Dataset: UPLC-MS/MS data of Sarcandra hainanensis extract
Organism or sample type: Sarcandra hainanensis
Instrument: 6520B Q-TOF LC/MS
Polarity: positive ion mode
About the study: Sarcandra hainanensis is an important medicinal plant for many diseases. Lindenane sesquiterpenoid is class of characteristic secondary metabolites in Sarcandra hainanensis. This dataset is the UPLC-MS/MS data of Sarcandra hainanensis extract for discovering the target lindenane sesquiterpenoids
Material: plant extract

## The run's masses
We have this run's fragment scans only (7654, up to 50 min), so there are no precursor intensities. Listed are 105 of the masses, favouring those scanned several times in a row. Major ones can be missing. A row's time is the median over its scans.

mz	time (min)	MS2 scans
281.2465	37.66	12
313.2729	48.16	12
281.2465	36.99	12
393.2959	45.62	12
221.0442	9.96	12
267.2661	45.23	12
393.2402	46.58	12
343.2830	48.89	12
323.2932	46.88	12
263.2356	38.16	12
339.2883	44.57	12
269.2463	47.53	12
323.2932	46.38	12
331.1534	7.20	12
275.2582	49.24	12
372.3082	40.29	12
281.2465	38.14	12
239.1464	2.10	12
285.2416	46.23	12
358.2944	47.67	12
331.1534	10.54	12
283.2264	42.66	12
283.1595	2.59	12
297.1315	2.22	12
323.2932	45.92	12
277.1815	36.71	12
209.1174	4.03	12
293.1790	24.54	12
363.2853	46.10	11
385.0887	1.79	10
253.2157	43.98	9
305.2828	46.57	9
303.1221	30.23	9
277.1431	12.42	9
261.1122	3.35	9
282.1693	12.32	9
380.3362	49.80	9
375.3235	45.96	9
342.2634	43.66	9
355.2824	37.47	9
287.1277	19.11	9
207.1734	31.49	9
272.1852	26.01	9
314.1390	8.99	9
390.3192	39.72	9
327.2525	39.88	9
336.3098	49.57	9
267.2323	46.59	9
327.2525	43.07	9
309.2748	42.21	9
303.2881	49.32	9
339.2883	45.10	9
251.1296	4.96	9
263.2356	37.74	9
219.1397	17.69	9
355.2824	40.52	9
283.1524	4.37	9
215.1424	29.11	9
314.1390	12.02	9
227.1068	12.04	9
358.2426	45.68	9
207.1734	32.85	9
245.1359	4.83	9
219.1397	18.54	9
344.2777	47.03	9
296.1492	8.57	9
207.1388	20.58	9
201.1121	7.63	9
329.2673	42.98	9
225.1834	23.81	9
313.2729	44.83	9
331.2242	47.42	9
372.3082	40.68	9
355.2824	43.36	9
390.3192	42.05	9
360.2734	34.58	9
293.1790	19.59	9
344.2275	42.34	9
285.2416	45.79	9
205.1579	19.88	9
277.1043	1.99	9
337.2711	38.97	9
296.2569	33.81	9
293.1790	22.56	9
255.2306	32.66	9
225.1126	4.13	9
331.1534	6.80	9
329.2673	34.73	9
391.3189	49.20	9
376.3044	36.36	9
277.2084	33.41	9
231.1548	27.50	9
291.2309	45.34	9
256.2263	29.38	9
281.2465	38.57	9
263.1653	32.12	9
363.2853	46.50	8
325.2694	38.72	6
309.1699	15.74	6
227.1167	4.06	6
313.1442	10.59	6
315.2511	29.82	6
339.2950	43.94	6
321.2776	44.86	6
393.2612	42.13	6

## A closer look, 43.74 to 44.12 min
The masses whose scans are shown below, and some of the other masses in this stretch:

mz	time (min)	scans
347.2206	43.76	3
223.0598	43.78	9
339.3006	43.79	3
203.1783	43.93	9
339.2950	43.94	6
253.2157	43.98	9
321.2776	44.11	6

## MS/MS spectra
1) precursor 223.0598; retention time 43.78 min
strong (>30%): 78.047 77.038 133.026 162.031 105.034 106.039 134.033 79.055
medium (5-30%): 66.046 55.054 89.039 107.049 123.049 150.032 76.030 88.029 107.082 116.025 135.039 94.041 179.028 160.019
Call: Likely Isofraxidin, COc1cc2ccc(=O)oc2c(OC)c1O or a close isomer (C11H10O5, [M+H]+). Likely class: Coumarins and derivatives.
Fragment ions:
107.049: C7H7O+
105.034: C7H5O+
89.039: C7H5+
79.055: C6H7+
77.038: C6H5+
55.054: C4H7+
Possible structures for C11H10O5 [M+H]+ (probability):
0.08 Isofraxidin, COc1cc2ccc(=O)oc2c(OC)c1O
0.08 Fraxidin, COc1cc2ccc(=O)oc2c(O)c1OC
0.84 something else

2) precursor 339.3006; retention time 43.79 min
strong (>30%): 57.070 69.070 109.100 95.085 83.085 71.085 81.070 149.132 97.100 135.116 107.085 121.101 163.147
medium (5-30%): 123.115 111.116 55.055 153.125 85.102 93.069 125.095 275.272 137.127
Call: Ion formula probably C20H39N2O2+.
Fragment ions:
163.147: C12H19+
153.125: C10H17O+
149.132: C11H17+
135.116: C10H15+
125.095: C8H13O+
111.116: C8H15+
109.100: C8H13+
107.085: C8H11+
97.100: C7H13+
95.085: C7H11+
93.069: C7H9+
85.102: C6H13+
83.085: C6H11+
81.070: C6H9+
71.085: C5H11+
69.070: C5H9+
57.070: C4H9+
55.055: C4H7+

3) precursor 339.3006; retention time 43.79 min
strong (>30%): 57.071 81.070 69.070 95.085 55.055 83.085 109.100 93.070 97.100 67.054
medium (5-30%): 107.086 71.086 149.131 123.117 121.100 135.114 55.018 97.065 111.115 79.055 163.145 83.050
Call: By mass alone: 123.117 C9H15+, 111.115 C8H15+, 107.086 C8H11+, 97.100 C7H13+, 93.070 C7H9+, 83.085 C6H11+, 81.070 C6H9+, 79.055 C6H7+, 71.086 C5H11+, 69.070 C5H9+, 67.054 C5H7+, 57.071 C4H9+, 55.055 C4H7+, 55.018 C3H3O+. Candidate ion formulas, none certain: C20H39N2O2+, score 0.28; C25H39+, score 0.18.

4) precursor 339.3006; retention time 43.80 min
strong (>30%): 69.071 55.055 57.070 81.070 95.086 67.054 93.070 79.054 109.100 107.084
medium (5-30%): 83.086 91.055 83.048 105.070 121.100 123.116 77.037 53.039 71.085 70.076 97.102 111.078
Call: By mass alone: 123.116 C9H15+, 105.070 C8H9+, 97.102 C7H13+, 95.086 C7H11+, 93.070 C7H9+, 91.055 C7H7+, 83.086 C6H11+, 81.070 C6H9+, 71.085 C5H11+, 69.071 C5H9+, 67.054 C5H7+, 57.070 C4H9+, 55.055 C4H7+, 53.039 C4H5+. Commonly read as 91.055 (benzyl or tropylium), though other structures fit. Candidate ion formulas, none certain: C20H39N2O2+, score 0.35; C25H39+, score 0.19.

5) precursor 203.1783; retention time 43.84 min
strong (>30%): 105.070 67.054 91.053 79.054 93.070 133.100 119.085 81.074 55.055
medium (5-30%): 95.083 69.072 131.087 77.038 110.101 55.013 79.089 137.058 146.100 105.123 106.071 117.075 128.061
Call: Composition C15H23+; not identified further.
Fragment ions:
119.085: C9H11+ loss of C6H12
105.070: C8H9+ loss of C7H14
93.070: C7H9+
91.053: C7H7+
79.054: C6H7+
77.038: C6H5+
67.054: C5H7+
55.055: C4H7+

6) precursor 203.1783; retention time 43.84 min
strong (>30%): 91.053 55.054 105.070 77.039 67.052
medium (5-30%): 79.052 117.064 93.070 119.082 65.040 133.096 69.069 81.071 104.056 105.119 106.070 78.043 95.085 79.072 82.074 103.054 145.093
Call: Composition C15H23+; not identified further.
Fragment ions:
105.070: C8H9+ loss of C7H14
103.054: C8H7+
95.085: C7H11+
93.070: C7H9+
91.053: C7H7+
81.071: C6H9+
77.039: C6H5+
69.069: C5H9+
67.052: C5H7+
55.054: C4H7+

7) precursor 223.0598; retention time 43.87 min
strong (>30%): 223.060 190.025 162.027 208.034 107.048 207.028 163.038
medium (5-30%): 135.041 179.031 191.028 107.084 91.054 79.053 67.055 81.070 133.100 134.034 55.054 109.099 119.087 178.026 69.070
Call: Tentatively Fraxidin, COc1cc2ccc(=O)oc2c(O)c1OC or a related isomer (C11H10O5, [M+H]+).
Fragment ions:
223.060: precursor
207.028: C10H7O5+ loss of CH4
179.031: C9H7O4+ loss of C2H4O
163.038: C9H7O3+ loss of C2H4O2
107.084: C8H11+
107.048: C7H7O+
91.054: C7H7+
79.053: C6H7+
67.055: C5H7+
55.054: C4H7+
Possible structures for C11H10O5 [M+H]+ (probability):
0.14 Fraxidin, COc1cc2ccc(=O)oc2c(O)c1OC
0.09 Isofraxidin, COc1cc2ccc(=O)oc2c(OC)c1O
0.07 Leptodactylone, COc1cc(OC)c2ccc(=O)oc2c1O
0.70 something else

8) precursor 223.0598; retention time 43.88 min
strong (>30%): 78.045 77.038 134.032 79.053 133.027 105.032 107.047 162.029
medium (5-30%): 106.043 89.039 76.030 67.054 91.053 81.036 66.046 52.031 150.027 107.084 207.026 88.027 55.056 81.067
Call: Likely Isofraxidin, COc1cc2ccc(=O)oc2c(OC)c1O or a close isomer (C11H10O5, [M+H]+). Likely class: Coumarins and derivatives.
Fragment ions:
133.027: C8H5O2+ loss of C3H6O3
107.084: C8H11+
105.032: C7H5O+
91.053: C7H7+
89.039: C7H5+
79.053: C6H7+
77.038: C6H5+
67.054: C5H7+
Possible structures for C11H10O5 [M+H]+ (probability):
0.08 Isofraxidin, COc1cc2ccc(=O)oc2c(OC)c1O
0.08 Fraxidin, COc1cc2ccc(=O)oc2c(O)c1OC
0.84 something else

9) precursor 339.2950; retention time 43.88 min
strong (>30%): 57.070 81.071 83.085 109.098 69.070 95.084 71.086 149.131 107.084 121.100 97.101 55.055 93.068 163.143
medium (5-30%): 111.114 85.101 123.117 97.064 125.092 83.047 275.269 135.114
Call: Ion formula probably C20H39N2O2+.
Fragment ions:
275.269: C15H35N2O2+ loss of C5H4
163.143: C7H19N2O2+
149.131: C11H17+
123.117: C9H15+
107.084: C8H11+
97.101: C7H13+
97.064: C6H9O+
95.084: C7H11+
93.068: C7H9+
85.101: C6H13+
83.085: C6H11+
81.071: C6H9+
71.086: C5H11+
69.070: C5H9+
57.070: C4H9+
55.055: C4H7+

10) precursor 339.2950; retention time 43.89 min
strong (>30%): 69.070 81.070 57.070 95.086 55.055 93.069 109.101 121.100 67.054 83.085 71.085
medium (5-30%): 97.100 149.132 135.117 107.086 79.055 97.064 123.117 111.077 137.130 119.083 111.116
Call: By mass alone: 135.117 C10H15+, 123.117 C9H15+, 111.116 C8H15+, 109.101 C8H13+, 107.086 C8H11+, 97.100 C7H13+, 95.086 C7H11+, 83.085 C6H11+, 81.070 C6H9+, 79.055 C6H7+, 71.085 C5H11+, 69.070 C5H9+, 67.054 C5H7+, 57.070 C4H9+, 55.055 C4H7+.

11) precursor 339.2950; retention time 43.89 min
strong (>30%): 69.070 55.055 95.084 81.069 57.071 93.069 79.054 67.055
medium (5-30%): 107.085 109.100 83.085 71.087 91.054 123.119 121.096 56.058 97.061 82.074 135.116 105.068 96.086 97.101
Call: By mass alone: 135.116 C10H15+, 107.085 C8H11+, 97.101 C7H13+, 91.054 C7H7+, 83.085 C6H11+, 79.054 C6H7+, 71.087 C5H11+, 69.070 C5H9+, 67.055 C5H7+, 57.071 C4H9+, 55.055 C4H7+.

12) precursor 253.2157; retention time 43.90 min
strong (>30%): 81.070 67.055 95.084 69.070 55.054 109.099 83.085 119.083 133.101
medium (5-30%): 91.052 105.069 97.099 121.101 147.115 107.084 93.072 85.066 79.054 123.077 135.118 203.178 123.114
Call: Composition C16H29O2+; not identified further. Likely class: Fatty Acyls.
Fragment ions:
203.178: C15H23+
109.099: C8H13+
107.084: C8H11+
105.069: C8H9+
95.084: C7H11+
91.052: C7H7+
83.085: C6H11+
81.070: C6H9+
79.054: C6H7+
69.070: C5H9+
67.055: C5H7+
55.054: C4H7+

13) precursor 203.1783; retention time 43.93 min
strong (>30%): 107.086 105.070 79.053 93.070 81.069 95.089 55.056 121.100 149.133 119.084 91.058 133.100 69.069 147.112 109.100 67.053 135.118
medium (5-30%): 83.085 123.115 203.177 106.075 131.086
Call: Composition C15H23+; not identified further.
Fragment ions:
203.177: precursor
123.115: C9H15+ loss of C6H8
119.084: C9H11+ loss of C6H12
109.100: C8H13+ loss of C7H10
107.086: C8H11+ loss of C7H12
105.070: C8H9+ loss of C7H14
93.070: C7H9+
83.085: C6H11+
81.069: C6H9+
79.053: C6H7+
69.069: C5H9+
67.053: C5H7+

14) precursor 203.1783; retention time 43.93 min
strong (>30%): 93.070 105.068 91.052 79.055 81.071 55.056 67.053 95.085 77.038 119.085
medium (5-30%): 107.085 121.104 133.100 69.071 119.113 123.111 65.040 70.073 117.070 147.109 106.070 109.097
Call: Composition C15H23+; not identified further.
Fragment ions:
119.085: C9H11+ loss of C6H12
117.070: C9H9+ loss of C6H14
107.085: C8H11+ loss of C7H12
105.068: C8H9+ loss of C7H14
95.085: C7H11+
93.070: C7H9+
91.052: C7H7+
81.071: C6H9+
79.055: C6H7+
77.038: C6H5+
67.053: C5H7+
65.040: C5H5+

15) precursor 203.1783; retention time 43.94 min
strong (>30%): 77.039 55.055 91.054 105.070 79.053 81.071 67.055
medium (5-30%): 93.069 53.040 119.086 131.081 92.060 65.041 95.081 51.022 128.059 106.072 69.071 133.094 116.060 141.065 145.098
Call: Composition C15H23+; not identified further.
Fragment ions:
119.086: C9H11+ loss of C6H12
105.070: C8H9+ loss of C7H14
93.069: C7H9+
91.054: C7H7+
79.053: C6H7+
77.039: C6H5+
67.055: C5H7+
55.055: C4H7+
51.022: C4H3+

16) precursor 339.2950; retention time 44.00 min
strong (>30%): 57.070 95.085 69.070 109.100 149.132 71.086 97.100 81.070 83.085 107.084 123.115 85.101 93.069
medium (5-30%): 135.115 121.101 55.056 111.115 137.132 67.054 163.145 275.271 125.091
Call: By mass alone: 137.132 C10H17+, 97.100 C7H13+, 93.069 C7H9+, 85.101 C6H13+, 83.085 C6H11+, 81.070 C6H9+, 71.086 C5H11+, 69.070 C5H9+, 67.054 C5H7+, 57.070 C4H9+.

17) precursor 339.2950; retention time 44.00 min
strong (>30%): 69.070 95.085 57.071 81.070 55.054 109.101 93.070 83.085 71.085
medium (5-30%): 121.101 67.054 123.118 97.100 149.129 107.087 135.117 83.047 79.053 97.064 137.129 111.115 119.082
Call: By mass alone: 135.117 C10H15+, 111.115 C8H15+, 97.100 C7H13+, 95.085 C7H11+, 93.070 C7H9+, 83.085 C6H11+, 81.070 C6H9+, 71.085 C5H11+, 69.070 C5H9+, 67.054 C5H7+, 57.071 C4H9+, 55.054 C4H7+.

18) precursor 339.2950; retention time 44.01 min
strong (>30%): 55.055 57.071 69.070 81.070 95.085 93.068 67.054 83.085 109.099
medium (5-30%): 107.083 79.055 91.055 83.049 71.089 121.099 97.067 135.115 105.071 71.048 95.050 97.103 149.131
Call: By mass alone: 95.085 C7H11+, 95.050 C6H7O+, 83.085 C6H11+, 81.070 C6H9+, 79.055 C6H7+, 69.070 C5H9+, 67.054 C5H7+, 57.071 C4H9+, 55.055 C4H7+.

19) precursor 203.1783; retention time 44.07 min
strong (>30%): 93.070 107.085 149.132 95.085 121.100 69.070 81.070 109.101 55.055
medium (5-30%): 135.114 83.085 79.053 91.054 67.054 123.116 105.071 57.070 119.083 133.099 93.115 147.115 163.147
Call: Composition C15H23+; not identified further.
Fragment ions:
163.147: C12H19+ loss of C3H4
149.132: C11H17+ loss of C4H6
147.115: C11H15+ loss of C4H8
123.116: C9H15+ loss of C6H8
109.101: C8H13+ loss of C7H10
107.085: C8H11+ loss of C7H12
105.071: C8H9+ loss of C7H14
95.085: C7H11+
93.070: C7H9+
91.054: C7H7+
83.085: C6H11+
81.070: C6H9+
79.053: C6H7+
69.070: C5H9+
67.054: C5H7+
57.070: C4H9+
55.055: C4H7+

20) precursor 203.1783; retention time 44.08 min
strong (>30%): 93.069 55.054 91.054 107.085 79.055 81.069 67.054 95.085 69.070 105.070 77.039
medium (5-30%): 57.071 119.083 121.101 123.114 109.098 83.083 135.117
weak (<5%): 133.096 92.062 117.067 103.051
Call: Composition C15H23+; not identified further.
Fragment ions:
135.117: C10H15+ loss of C5H8
107.085: C8H11+ loss of C7H12
105.070: C8H9+ loss of C7H14
95.085: C7H11+
93.069: C7H9+
91.054: C7H7+
81.069: C6H9+
79.055: C6H7+
77.039: C6H5+
69.070: C5H9+
67.054: C5H7+
57.071: C4H9+
55.054: C4H7+

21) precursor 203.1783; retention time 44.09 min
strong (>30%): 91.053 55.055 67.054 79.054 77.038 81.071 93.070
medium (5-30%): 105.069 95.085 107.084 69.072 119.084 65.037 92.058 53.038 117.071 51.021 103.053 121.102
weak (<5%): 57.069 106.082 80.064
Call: Composition C15H23+; not identified further.
Fragment ions:
119.084: C9H11+ loss of C6H12
107.084: C8H11+ loss of C7H12
105.069: C8H9+ loss of C7H14
103.053: C8H7+
95.085: C7H11+
93.070: C7H9+
91.053: C7H7+
81.071: C6H9+
79.054: C6H7+
77.038: C6H5+
67.054: C5H7+
65.037: C5H5+
55.055: C4H7+
53.038: C4H5+

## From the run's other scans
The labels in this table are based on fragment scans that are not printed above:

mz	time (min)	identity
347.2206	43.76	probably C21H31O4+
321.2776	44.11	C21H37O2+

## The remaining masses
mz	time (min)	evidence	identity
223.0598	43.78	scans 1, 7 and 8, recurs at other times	likely Isofraxidin or an isomer, C11H10O5 [M+H]+ (perhaps background, or a peak's tail)
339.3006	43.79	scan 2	tentatively C20H39N2O2+
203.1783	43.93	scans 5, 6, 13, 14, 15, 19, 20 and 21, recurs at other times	C15H23+ (perhaps background, or a peak's tail)
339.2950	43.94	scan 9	tentatively C20H39N2O2+
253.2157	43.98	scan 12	C16H29O2+